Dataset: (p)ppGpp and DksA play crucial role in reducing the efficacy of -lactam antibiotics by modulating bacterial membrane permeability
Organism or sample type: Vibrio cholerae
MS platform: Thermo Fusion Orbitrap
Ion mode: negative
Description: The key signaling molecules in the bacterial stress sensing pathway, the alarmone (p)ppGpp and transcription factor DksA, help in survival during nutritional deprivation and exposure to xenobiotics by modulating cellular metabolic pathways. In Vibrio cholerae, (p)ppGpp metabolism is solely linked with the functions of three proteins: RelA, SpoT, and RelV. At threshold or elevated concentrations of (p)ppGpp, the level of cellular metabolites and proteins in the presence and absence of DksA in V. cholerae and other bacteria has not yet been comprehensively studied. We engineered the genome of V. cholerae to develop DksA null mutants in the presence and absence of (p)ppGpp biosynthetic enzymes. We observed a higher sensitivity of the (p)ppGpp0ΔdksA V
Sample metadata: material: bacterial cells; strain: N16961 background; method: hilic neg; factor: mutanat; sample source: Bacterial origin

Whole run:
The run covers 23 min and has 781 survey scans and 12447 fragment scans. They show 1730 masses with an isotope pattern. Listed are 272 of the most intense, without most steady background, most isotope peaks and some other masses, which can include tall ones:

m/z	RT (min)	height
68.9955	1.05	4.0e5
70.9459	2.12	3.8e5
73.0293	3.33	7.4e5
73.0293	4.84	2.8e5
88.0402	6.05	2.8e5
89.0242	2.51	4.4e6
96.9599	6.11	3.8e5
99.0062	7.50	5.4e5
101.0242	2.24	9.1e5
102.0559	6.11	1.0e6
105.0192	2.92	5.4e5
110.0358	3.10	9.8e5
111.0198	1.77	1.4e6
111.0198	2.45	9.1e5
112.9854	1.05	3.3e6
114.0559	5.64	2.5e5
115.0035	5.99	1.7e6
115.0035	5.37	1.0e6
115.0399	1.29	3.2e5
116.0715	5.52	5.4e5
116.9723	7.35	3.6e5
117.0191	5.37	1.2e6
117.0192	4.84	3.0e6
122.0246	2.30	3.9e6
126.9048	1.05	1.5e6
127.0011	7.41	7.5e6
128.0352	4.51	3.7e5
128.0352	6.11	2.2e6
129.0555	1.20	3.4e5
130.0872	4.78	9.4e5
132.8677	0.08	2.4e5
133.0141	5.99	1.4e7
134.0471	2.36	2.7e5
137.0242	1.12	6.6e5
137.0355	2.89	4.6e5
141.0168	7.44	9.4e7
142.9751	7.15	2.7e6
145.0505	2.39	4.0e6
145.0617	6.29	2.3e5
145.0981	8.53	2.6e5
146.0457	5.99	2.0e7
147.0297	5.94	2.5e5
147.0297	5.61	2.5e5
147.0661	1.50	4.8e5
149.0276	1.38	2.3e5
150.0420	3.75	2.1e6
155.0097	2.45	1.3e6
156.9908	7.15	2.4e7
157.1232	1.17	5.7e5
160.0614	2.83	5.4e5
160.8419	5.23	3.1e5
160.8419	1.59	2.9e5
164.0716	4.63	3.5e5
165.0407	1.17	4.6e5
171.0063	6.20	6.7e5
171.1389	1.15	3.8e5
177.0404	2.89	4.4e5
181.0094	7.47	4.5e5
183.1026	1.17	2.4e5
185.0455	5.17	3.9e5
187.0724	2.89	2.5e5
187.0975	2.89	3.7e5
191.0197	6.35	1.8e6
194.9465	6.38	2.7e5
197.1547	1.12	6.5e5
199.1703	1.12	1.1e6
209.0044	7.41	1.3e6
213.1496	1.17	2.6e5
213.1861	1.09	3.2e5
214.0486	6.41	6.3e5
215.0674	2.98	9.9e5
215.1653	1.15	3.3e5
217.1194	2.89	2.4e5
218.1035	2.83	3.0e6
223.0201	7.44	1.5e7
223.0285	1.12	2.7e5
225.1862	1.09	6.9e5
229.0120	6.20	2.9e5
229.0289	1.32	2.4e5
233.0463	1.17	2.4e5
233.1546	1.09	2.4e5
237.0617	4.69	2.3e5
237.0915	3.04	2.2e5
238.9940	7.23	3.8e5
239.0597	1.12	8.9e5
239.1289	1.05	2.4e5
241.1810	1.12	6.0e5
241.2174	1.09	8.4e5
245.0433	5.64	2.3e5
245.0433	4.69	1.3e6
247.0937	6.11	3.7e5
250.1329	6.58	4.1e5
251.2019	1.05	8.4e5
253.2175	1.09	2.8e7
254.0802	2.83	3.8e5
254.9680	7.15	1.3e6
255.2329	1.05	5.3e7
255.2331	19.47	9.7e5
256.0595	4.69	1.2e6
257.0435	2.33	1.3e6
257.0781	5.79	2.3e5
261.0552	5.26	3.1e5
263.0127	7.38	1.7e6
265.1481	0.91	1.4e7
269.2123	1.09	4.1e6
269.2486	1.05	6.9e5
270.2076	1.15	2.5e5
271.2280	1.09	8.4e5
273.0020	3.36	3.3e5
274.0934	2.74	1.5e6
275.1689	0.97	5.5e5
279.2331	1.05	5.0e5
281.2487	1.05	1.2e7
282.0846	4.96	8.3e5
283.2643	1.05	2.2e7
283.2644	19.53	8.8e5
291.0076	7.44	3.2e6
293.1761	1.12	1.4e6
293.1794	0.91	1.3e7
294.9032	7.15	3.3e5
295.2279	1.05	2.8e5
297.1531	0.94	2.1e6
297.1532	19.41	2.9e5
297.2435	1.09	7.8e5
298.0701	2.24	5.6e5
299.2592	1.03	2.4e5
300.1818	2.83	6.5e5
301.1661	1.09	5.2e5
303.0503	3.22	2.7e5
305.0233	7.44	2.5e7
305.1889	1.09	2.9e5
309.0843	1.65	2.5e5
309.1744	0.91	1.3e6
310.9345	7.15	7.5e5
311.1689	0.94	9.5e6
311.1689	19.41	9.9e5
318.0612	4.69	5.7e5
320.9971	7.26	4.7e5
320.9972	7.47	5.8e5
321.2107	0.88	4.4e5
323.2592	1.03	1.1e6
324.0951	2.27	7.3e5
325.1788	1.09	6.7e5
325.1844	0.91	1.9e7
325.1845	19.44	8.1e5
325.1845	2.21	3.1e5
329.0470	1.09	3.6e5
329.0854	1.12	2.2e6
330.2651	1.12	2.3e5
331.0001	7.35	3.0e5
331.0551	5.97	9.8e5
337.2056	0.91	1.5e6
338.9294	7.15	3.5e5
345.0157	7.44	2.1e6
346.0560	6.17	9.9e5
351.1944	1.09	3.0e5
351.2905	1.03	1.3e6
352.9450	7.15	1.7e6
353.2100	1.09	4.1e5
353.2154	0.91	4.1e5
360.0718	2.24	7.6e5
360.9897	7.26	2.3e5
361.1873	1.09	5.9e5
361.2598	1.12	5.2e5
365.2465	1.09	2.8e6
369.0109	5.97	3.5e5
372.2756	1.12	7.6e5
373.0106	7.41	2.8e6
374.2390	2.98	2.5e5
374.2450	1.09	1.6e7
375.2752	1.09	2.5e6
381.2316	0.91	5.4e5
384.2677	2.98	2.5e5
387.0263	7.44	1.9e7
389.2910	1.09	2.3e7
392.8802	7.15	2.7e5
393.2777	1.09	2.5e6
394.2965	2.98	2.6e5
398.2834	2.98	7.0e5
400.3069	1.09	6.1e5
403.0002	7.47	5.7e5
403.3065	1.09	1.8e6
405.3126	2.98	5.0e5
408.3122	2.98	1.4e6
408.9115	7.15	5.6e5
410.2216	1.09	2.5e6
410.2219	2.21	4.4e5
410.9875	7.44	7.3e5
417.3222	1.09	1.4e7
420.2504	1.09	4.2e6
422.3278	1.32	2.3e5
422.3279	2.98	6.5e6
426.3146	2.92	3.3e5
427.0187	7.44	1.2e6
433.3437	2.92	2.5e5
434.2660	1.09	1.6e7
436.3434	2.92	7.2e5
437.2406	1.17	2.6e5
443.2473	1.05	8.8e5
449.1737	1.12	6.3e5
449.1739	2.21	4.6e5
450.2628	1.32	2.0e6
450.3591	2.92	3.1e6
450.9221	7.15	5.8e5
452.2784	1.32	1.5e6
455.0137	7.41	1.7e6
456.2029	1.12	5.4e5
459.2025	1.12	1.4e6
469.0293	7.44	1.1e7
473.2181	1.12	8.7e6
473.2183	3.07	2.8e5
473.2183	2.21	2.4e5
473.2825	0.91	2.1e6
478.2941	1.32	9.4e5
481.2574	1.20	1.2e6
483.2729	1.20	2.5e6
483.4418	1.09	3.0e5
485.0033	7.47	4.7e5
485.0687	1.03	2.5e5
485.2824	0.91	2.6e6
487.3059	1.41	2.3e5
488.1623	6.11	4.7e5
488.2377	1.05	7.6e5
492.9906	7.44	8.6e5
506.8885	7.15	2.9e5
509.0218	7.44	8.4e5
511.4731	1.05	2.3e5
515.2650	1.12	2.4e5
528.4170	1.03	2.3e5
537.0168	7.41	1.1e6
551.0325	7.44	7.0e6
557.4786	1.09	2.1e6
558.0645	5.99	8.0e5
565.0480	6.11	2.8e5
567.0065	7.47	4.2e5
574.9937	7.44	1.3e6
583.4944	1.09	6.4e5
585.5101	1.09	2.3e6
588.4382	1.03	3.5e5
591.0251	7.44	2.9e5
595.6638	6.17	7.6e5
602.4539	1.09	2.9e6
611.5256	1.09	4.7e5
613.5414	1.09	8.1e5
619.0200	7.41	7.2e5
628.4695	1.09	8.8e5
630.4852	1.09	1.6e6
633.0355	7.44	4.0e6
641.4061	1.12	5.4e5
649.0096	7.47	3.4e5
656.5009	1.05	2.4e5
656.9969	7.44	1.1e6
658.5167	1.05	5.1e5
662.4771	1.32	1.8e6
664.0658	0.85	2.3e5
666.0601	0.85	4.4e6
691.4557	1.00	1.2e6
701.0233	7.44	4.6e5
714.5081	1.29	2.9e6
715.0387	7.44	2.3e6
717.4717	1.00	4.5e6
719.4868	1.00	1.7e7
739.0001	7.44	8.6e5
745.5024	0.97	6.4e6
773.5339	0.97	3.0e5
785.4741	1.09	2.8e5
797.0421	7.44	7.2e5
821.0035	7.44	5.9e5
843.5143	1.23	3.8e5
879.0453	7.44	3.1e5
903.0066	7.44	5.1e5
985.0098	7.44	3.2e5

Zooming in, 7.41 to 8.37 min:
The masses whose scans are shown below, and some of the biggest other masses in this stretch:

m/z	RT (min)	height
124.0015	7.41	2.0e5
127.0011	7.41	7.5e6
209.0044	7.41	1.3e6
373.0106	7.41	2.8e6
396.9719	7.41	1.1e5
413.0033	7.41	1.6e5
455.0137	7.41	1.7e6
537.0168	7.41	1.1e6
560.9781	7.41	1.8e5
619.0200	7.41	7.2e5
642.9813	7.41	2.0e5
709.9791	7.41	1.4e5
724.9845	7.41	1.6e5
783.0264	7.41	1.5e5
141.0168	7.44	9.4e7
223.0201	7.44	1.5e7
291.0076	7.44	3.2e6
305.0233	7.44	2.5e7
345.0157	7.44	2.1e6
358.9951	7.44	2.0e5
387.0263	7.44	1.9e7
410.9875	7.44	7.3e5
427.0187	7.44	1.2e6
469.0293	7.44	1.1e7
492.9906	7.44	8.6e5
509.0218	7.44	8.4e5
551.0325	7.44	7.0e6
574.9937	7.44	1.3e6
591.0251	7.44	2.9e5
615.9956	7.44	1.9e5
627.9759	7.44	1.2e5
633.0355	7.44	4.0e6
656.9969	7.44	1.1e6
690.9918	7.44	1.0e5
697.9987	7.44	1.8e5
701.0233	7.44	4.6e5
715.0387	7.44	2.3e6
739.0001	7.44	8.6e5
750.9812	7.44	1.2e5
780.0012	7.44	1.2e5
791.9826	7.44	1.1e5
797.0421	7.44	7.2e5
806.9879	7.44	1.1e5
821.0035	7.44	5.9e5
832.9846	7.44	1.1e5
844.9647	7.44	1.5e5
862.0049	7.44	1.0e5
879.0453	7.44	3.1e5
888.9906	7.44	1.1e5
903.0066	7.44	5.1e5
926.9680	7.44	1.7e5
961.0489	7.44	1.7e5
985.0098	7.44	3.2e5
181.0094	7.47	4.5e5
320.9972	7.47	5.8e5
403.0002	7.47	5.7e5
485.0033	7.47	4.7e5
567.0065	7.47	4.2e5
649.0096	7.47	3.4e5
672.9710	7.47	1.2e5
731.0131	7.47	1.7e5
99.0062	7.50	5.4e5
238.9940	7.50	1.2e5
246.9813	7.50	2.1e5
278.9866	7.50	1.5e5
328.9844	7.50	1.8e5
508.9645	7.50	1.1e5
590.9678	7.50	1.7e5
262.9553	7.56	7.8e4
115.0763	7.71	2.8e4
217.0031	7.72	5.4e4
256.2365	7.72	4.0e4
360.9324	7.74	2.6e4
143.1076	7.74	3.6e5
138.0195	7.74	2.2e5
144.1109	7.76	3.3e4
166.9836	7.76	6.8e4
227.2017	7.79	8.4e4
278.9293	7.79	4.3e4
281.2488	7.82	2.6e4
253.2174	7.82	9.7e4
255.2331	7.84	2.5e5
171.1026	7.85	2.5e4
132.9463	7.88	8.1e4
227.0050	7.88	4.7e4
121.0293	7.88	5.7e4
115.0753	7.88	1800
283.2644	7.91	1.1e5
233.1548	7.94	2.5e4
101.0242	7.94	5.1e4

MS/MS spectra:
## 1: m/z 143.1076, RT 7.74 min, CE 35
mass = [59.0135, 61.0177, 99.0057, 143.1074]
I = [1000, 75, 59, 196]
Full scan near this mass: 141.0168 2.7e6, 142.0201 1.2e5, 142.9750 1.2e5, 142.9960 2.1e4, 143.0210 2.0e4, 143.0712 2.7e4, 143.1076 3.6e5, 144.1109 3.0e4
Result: Likely formula C8H16O2 ([M-H]-, ion C8H15O2-). A better scan would help confirm this. Confidence 0.74.
Peaks:
- m/z 143.1074 C8H15O2- precursor
- m/z 59.0135 C2H3O2- loss of C6H12
Structure candidates for C8H16O2 [M-H]-, most likely first:
- octanoate, CCCCCCCC(=O)O, p=27%
- Hexyl acetate, CCCCCCOC(C)=O, p=3%
- not listed, p=70%

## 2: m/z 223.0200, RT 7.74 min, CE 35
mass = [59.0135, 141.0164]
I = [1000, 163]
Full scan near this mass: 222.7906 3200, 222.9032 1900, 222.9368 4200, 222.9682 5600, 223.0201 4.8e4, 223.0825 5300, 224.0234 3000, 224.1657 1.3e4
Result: Reads as salt cluster ion (C6H9O6Na2-). A better scan would help confirm this. Confidence 0.95.

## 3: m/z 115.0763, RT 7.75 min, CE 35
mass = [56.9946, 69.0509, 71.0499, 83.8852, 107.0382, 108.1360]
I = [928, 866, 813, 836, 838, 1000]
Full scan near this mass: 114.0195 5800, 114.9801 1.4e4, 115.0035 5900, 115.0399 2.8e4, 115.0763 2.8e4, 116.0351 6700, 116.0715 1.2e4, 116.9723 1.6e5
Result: Tentative composition C6H11O2-. A better scan would help confirm this. Some main peaks are unassigned, so the spectrum may be mixed. The spectrum may be mixed.

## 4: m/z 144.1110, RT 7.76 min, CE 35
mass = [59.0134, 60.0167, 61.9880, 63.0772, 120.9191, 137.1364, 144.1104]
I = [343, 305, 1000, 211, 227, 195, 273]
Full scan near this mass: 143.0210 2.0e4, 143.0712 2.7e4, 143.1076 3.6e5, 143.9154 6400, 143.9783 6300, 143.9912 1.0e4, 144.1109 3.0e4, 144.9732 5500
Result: Ion formula C8H15O2-; adduct and structure open. What was isolated is the M+1 isotope of that ion. The spectrum may be mixed.

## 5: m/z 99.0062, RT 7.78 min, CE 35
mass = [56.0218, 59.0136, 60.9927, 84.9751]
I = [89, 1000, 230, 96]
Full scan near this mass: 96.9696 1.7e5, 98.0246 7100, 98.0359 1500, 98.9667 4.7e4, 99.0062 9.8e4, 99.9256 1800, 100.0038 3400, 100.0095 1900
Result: Reads as salt cluster ion (C2H4O3Na-). A better scan would help confirm this. Confidence 0.95.

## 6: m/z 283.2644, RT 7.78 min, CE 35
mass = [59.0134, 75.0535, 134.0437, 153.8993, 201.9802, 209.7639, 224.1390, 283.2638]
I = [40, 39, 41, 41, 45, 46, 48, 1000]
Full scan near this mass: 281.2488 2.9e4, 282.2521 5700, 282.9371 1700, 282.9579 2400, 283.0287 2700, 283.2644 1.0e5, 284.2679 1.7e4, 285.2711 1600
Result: Tentative composition C18H35O2-.

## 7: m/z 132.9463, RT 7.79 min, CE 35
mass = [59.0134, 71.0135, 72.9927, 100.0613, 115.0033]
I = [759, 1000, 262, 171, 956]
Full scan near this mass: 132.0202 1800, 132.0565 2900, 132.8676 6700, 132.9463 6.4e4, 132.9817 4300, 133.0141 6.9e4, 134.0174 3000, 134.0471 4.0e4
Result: Not annotated. The spectrum may be mixed.

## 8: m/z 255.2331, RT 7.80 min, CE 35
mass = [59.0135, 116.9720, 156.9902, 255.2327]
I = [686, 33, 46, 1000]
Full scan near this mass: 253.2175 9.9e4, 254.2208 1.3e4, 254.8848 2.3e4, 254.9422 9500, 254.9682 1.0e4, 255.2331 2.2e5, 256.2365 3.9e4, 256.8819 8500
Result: Likely formula C16H32O2 ([M-H]-, ion C16H31O2-). A better scan would help confirm this. Confidence 0.74.
Peaks:
- m/z 255.2327 C16H31O2- precursor
- m/z 59.0135 C2H3O2-
Structure candidates for C16H32O2 [M-H]-, most likely first:
- Palmitic acid, CCCCCCCCCCCCCCCC(=O)O, p=32%
- Tetradecyl acetate, CCCCCCCCCCCCCCOC(C)=O, p=10%
- not listed, p=58%

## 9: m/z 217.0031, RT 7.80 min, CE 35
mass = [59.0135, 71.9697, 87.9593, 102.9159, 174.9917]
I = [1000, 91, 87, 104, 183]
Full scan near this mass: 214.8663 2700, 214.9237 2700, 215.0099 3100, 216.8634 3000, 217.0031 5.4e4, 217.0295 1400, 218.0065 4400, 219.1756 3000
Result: Precursor loses C2H2O to 174.9917.

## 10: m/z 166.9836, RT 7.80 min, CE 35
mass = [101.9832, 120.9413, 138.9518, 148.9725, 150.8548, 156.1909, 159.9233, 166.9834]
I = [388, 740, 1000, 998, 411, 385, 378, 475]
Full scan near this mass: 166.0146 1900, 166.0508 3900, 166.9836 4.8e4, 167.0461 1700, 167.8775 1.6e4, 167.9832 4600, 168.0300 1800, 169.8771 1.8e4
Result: Reads as inorganic or metal-containing ion. A better scan would help confirm this. Confidence 0.78.

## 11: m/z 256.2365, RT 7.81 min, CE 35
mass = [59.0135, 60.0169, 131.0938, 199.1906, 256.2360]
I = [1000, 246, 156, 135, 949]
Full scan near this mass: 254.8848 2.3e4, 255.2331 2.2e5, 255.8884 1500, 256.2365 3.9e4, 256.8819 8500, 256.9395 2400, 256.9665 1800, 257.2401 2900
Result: Likely formula C16H32O2 ([M-H]-, ion C16H31O2-). What was isolated is the M+1 isotope of that ion. Confidence 0.74.

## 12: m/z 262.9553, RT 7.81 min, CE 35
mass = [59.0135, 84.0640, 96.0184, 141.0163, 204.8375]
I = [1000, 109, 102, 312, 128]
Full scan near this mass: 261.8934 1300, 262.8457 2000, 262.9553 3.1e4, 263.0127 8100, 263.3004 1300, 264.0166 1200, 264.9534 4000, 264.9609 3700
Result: Reads as salt cluster ion (C4H4O6ClF3Na-). A better scan would help confirm this. Confidence 0.95.

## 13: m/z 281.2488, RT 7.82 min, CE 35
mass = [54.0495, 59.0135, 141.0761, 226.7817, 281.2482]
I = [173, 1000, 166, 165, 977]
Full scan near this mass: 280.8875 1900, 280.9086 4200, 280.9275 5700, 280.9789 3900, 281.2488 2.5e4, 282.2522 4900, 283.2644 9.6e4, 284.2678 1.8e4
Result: Likely formula C18H34O2 ([M-H]-, ion C18H33O2-). Confidence 0.72.
Peaks:
- m/z 281.2482 C18H33O2- precursor
- m/z 59.0135 C2H3O2-
Structure candidates for C18H34O2 [M-H]-, most likely first:
- 11E-Hexadecenyl acetate, CCCCC=CCCCCCCCCCCOC(C)=O, p=8%
- 7-Hexadecenyl acetate, CCCCCCCCC=CCCCCCCOC(C)=O, p=4%
- not listed, p=88%

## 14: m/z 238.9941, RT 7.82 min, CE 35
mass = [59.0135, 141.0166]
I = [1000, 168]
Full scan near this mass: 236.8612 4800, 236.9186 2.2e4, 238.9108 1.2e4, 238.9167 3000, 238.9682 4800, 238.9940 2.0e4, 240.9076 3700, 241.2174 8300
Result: Reads as salt cluster ion (C4H9O8PNa-). Confidence 0.97.

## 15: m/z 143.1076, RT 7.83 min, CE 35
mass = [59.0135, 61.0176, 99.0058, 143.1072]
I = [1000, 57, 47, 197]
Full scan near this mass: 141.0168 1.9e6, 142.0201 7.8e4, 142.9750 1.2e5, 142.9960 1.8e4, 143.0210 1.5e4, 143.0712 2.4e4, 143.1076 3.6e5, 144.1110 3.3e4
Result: Likely formula C8H16O2 ([M-H]-, ion C8H15O2-). A better scan would help confirm this. Confidence 0.74.
Peaks:
- m/z 143.1072 C8H15O2- precursor
- m/z 59.0135 C2H3O2- loss of C6H12
Structure candidates for C8H16O2 [M-H]-, most likely first:
- octanoate, CCCCCCCC(=O)O, p=27%
- Hexyl acetate, CCCCCCOC(C)=O, p=3%
- not listed, p=70%

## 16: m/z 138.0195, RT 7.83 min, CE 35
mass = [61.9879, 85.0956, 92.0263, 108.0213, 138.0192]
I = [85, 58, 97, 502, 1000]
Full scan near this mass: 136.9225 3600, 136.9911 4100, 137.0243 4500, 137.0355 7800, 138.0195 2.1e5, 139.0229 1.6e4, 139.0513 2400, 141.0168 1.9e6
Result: Ion formula C6H4NO3-; adduct and structure open.

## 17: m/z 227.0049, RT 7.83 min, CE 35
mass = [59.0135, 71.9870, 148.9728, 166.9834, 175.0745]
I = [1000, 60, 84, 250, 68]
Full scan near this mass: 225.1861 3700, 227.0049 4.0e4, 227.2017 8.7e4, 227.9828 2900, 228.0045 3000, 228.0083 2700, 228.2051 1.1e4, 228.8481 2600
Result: Candidate ion formulas, none certain: C6H11O5S2-, score 0.25. The spectrum may be mixed.

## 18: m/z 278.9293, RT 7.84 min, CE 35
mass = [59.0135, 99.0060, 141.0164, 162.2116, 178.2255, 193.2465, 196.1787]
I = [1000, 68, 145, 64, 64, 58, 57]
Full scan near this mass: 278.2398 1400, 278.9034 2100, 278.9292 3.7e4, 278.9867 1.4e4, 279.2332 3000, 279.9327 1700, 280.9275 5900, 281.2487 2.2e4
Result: Reads as salt cluster ion (C4H6O8ClNaK-). Confidence 0.97.

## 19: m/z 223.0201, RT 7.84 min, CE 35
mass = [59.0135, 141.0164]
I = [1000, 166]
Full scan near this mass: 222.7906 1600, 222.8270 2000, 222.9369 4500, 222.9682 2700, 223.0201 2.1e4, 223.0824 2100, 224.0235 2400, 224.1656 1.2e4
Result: Reads as salt cluster ion (C6H9O6Na2-). A better scan would help confirm this. Confidence 0.95.

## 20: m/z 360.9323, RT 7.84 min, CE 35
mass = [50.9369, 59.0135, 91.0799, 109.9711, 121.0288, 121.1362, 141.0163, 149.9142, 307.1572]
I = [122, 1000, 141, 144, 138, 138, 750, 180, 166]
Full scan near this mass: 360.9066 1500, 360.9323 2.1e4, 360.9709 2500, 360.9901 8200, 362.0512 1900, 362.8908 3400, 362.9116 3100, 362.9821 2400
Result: Not annotated.

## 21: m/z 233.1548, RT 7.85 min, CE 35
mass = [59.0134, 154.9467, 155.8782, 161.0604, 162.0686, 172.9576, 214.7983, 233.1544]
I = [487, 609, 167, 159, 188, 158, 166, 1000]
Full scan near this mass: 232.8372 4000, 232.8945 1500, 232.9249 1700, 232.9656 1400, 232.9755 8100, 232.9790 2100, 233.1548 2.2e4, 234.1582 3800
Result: Ion formula C15H21O2-; adduct and structure open. A better scan would help confirm this.

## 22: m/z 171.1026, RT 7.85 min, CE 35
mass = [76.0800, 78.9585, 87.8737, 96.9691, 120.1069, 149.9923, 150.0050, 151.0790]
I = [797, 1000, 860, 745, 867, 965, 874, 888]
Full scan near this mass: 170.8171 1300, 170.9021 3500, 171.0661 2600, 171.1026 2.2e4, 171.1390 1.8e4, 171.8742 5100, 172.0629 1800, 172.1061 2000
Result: Tentative composition C9H15O3-. Some main peaks are unassigned, so the spectrum may be mixed. The spectrum may be mixed.

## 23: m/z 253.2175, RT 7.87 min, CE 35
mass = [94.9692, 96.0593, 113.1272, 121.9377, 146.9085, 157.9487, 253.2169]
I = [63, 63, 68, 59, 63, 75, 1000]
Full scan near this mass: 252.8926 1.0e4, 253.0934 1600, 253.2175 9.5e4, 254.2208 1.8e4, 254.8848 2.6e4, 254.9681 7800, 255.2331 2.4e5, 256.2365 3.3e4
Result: Tentative composition C16H29O2-.

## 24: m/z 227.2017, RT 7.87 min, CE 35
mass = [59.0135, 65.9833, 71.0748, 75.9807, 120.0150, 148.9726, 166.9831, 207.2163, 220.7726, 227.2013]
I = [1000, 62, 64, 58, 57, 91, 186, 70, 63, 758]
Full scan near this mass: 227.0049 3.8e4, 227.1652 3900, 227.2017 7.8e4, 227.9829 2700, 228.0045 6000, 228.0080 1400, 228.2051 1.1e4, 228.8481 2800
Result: Likely formula C14H28O2 ([M-H]-, ion C14H27O2-). A better scan would help confirm this. Confidence 0.89.
Peaks:
- m/z 227.2013 C14H27O2- precursor
- m/z 59.0135 C2H3O2-
Structure candidates for C14H28O2 [M-H]-, most likely first:
- Dodecyl acetate, CCCCCCCCCCCCOC(C)=O, p=23%
- not listed, p=77%

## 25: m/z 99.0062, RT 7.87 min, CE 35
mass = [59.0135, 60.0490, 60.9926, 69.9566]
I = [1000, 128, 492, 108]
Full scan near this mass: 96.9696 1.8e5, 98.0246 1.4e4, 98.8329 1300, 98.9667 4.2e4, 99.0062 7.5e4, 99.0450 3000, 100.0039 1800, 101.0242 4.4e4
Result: Reads as salt cluster ion (C2H4O3Na-). A better scan would help confirm this. Confidence 0.95.

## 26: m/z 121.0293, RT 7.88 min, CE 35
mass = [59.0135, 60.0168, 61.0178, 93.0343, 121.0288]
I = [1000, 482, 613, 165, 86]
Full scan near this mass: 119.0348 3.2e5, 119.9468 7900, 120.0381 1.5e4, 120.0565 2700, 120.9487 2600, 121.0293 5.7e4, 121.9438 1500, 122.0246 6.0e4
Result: Likely formula C7H6O2 ([M-H]-, ion C7H5O2-).

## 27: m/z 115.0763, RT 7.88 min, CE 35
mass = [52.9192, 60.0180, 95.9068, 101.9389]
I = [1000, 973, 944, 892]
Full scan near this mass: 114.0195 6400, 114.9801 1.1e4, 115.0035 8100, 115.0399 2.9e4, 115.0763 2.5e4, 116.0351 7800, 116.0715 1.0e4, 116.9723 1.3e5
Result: Tentative composition C6H11O2-. A better scan would help confirm this. Some main peaks are unassigned, so the spectrum may be mixed. The spectrum may be mixed.

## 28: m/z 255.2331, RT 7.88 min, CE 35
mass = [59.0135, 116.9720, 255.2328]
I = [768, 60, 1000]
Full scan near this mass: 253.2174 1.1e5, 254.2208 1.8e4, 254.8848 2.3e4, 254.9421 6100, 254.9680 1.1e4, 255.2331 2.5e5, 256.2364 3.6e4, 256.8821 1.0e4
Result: Likely formula C16H32O2 ([M-H]-, ion C16H31O2-). Confidence 0.71.
Peaks:
- m/z 255.2328 C16H31O2- precursor
- m/z 59.0135 C2H3O2-
Structure candidates for C16H32O2 [M-H]-, most likely first:
- tetradecan-2-yl acetate, CCCCCCCCCCCCC(C)OC(C)=O, p=5%
- Tetradecyl acetate, CCCCCCCCCCCCCCOC(C)=O, p=5%
- tetradecan-6-yl acetate, CCCCCCCCC(CCCCC)OC(C)=O, p=3%
- tetradecan-7-yl acetate, CCCCCCCC(CCCCCC)OC(C)=O, p=3%
- not listed, p=84%

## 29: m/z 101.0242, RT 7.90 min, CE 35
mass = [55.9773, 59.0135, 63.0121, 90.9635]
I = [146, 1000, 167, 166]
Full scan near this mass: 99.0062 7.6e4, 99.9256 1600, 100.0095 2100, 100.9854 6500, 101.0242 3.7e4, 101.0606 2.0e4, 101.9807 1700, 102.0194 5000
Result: Ion formula C4H5O3-; adduct and structure open. A better scan would help confirm this. Confidence 0.98.
Peaks:
- m/z 59.0135 C2H3O2- loss of C2H2O

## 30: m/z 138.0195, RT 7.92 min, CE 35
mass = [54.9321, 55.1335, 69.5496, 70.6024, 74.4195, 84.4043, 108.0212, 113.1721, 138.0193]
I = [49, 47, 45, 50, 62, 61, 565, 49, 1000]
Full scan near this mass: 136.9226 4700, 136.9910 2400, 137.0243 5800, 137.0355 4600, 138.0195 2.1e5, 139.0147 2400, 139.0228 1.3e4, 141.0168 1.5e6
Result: Likely formula C6H5NO3 ([M-H]-, ion C6H4NO3-).

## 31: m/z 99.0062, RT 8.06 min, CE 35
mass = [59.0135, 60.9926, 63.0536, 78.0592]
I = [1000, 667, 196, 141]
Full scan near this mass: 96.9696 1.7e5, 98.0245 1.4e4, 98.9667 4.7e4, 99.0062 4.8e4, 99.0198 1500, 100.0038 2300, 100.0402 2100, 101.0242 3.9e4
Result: Reads as salt cluster ion (C2H4O3Na-). A better scan would help confirm this. Confidence 0.95. The spectrum may be mixed.

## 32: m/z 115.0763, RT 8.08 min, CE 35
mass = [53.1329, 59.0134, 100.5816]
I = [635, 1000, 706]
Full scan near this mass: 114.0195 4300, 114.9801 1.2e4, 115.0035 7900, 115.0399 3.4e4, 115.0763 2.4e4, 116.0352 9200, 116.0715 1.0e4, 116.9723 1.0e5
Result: Ion formula C6H11O2-; adduct and structure open. A better scan would help confirm this. Some main peaks are unassigned, so the spectrum may be mixed. The spectrum may be mixed.

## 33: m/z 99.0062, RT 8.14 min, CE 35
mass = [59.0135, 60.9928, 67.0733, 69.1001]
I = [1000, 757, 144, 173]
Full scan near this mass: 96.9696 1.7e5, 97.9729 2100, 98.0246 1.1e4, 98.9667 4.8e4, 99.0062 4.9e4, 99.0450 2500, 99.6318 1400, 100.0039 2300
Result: Reads as salt cluster ion (C2H4O3Na-). A better scan would help confirm this. Confidence 0.95. The spectrum may be mixed.

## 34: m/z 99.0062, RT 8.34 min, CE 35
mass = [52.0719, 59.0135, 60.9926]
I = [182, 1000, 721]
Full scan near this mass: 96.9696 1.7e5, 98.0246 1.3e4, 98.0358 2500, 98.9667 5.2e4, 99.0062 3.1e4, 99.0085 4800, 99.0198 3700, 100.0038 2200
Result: Reads as salt cluster ion (C2H4O3Na-). A better scan would help confirm this. Confidence 0.95. The spectrum may be mixed.

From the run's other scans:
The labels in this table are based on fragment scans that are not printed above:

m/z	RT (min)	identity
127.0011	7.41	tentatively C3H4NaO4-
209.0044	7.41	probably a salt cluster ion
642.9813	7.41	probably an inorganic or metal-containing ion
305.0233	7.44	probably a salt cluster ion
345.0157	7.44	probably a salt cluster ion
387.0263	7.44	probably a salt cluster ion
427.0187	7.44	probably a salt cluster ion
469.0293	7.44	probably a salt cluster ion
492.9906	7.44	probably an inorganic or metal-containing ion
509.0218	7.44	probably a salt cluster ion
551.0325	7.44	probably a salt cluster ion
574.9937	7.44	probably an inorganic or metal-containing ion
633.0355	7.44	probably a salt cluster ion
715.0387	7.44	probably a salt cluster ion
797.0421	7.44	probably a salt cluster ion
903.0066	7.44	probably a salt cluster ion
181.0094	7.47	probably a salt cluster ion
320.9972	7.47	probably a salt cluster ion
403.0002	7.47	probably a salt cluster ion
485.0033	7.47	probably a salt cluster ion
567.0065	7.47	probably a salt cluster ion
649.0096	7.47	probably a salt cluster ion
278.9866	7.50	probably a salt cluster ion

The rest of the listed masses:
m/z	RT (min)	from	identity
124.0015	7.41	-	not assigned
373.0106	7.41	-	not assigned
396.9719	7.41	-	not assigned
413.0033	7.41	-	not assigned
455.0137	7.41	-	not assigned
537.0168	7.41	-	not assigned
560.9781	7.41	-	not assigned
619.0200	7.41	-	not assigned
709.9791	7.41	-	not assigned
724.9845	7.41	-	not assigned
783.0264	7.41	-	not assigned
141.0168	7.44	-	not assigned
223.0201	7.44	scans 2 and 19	probably a salt cluster ion
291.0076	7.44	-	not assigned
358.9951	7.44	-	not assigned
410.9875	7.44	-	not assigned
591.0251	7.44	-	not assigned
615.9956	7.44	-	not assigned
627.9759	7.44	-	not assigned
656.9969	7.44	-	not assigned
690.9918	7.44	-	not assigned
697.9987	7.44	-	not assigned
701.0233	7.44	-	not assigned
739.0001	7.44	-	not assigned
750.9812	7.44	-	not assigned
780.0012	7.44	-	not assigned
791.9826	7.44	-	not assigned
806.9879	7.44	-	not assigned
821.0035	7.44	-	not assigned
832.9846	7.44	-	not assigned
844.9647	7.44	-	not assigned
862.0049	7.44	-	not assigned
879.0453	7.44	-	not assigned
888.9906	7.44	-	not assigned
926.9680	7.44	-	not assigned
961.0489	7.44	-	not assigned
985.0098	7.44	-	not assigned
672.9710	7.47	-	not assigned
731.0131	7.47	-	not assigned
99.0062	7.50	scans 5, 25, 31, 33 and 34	probably a salt cluster ion
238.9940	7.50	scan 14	probably a salt cluster ion
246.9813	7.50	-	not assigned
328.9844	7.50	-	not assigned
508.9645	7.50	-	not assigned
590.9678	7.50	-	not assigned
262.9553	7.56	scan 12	probably a salt cluster ion
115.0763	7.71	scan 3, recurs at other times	tentatively C6H11O2- (the spectrum may be mixed) (perhaps background, or a peak's tail)
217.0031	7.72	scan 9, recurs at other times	not assigned (perhaps background, or a peak's tail)
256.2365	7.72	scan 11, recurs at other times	perhaps an isotope peak of C16H31O2- (perhaps background, or a peak's tail)
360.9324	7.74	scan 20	not assigned
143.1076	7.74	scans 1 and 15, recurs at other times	probably C8H16O2 [M-H]- (perhaps background, or a peak's tail)
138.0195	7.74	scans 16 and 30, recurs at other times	probably C6H5NO3 [M-H]- (perhaps background, or a peak's tail)
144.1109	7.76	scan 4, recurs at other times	perhaps an isotope peak of C8H15O2- (perhaps background, or a peak's tail)
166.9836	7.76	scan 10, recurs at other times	probably an inorganic or metal-containing ion (perhaps background, or a peak's tail)
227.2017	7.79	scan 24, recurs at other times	probably C14H28O2 [M-H]- (perhaps background, or a peak's tail)
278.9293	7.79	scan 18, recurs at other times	probably a salt cluster ion (perhaps background, or a peak's tail)
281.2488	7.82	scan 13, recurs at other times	probably C18H34O2 [M-H]- (perhaps background, or a peak's tail)
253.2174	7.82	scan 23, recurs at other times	tentatively C16H29O2- (perhaps background, or a peak's tail)
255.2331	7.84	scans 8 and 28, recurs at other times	probably C16H32O2 [M-H]- (perhaps background, or a peak's tail)
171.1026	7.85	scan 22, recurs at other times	tentatively C9H15O3- (the spectrum may be mixed) (perhaps background, or a peak's tail)
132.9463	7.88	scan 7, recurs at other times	not assigned (perhaps background, or a peak's tail)
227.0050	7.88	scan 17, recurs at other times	not assigned (perhaps background, or a peak's tail)
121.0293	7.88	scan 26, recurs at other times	probably C7H6O2 [M-H]- (perhaps background, or a peak's tail)
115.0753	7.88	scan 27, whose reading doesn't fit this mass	not assigned
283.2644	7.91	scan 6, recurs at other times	tentatively C18H35O2- (perhaps background, or a peak's tail)
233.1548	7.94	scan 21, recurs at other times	probably C15H21O2- (perhaps background, or a peak's tail)
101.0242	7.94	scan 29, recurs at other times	probably C4H5O3- (perhaps background, or a peak's tail)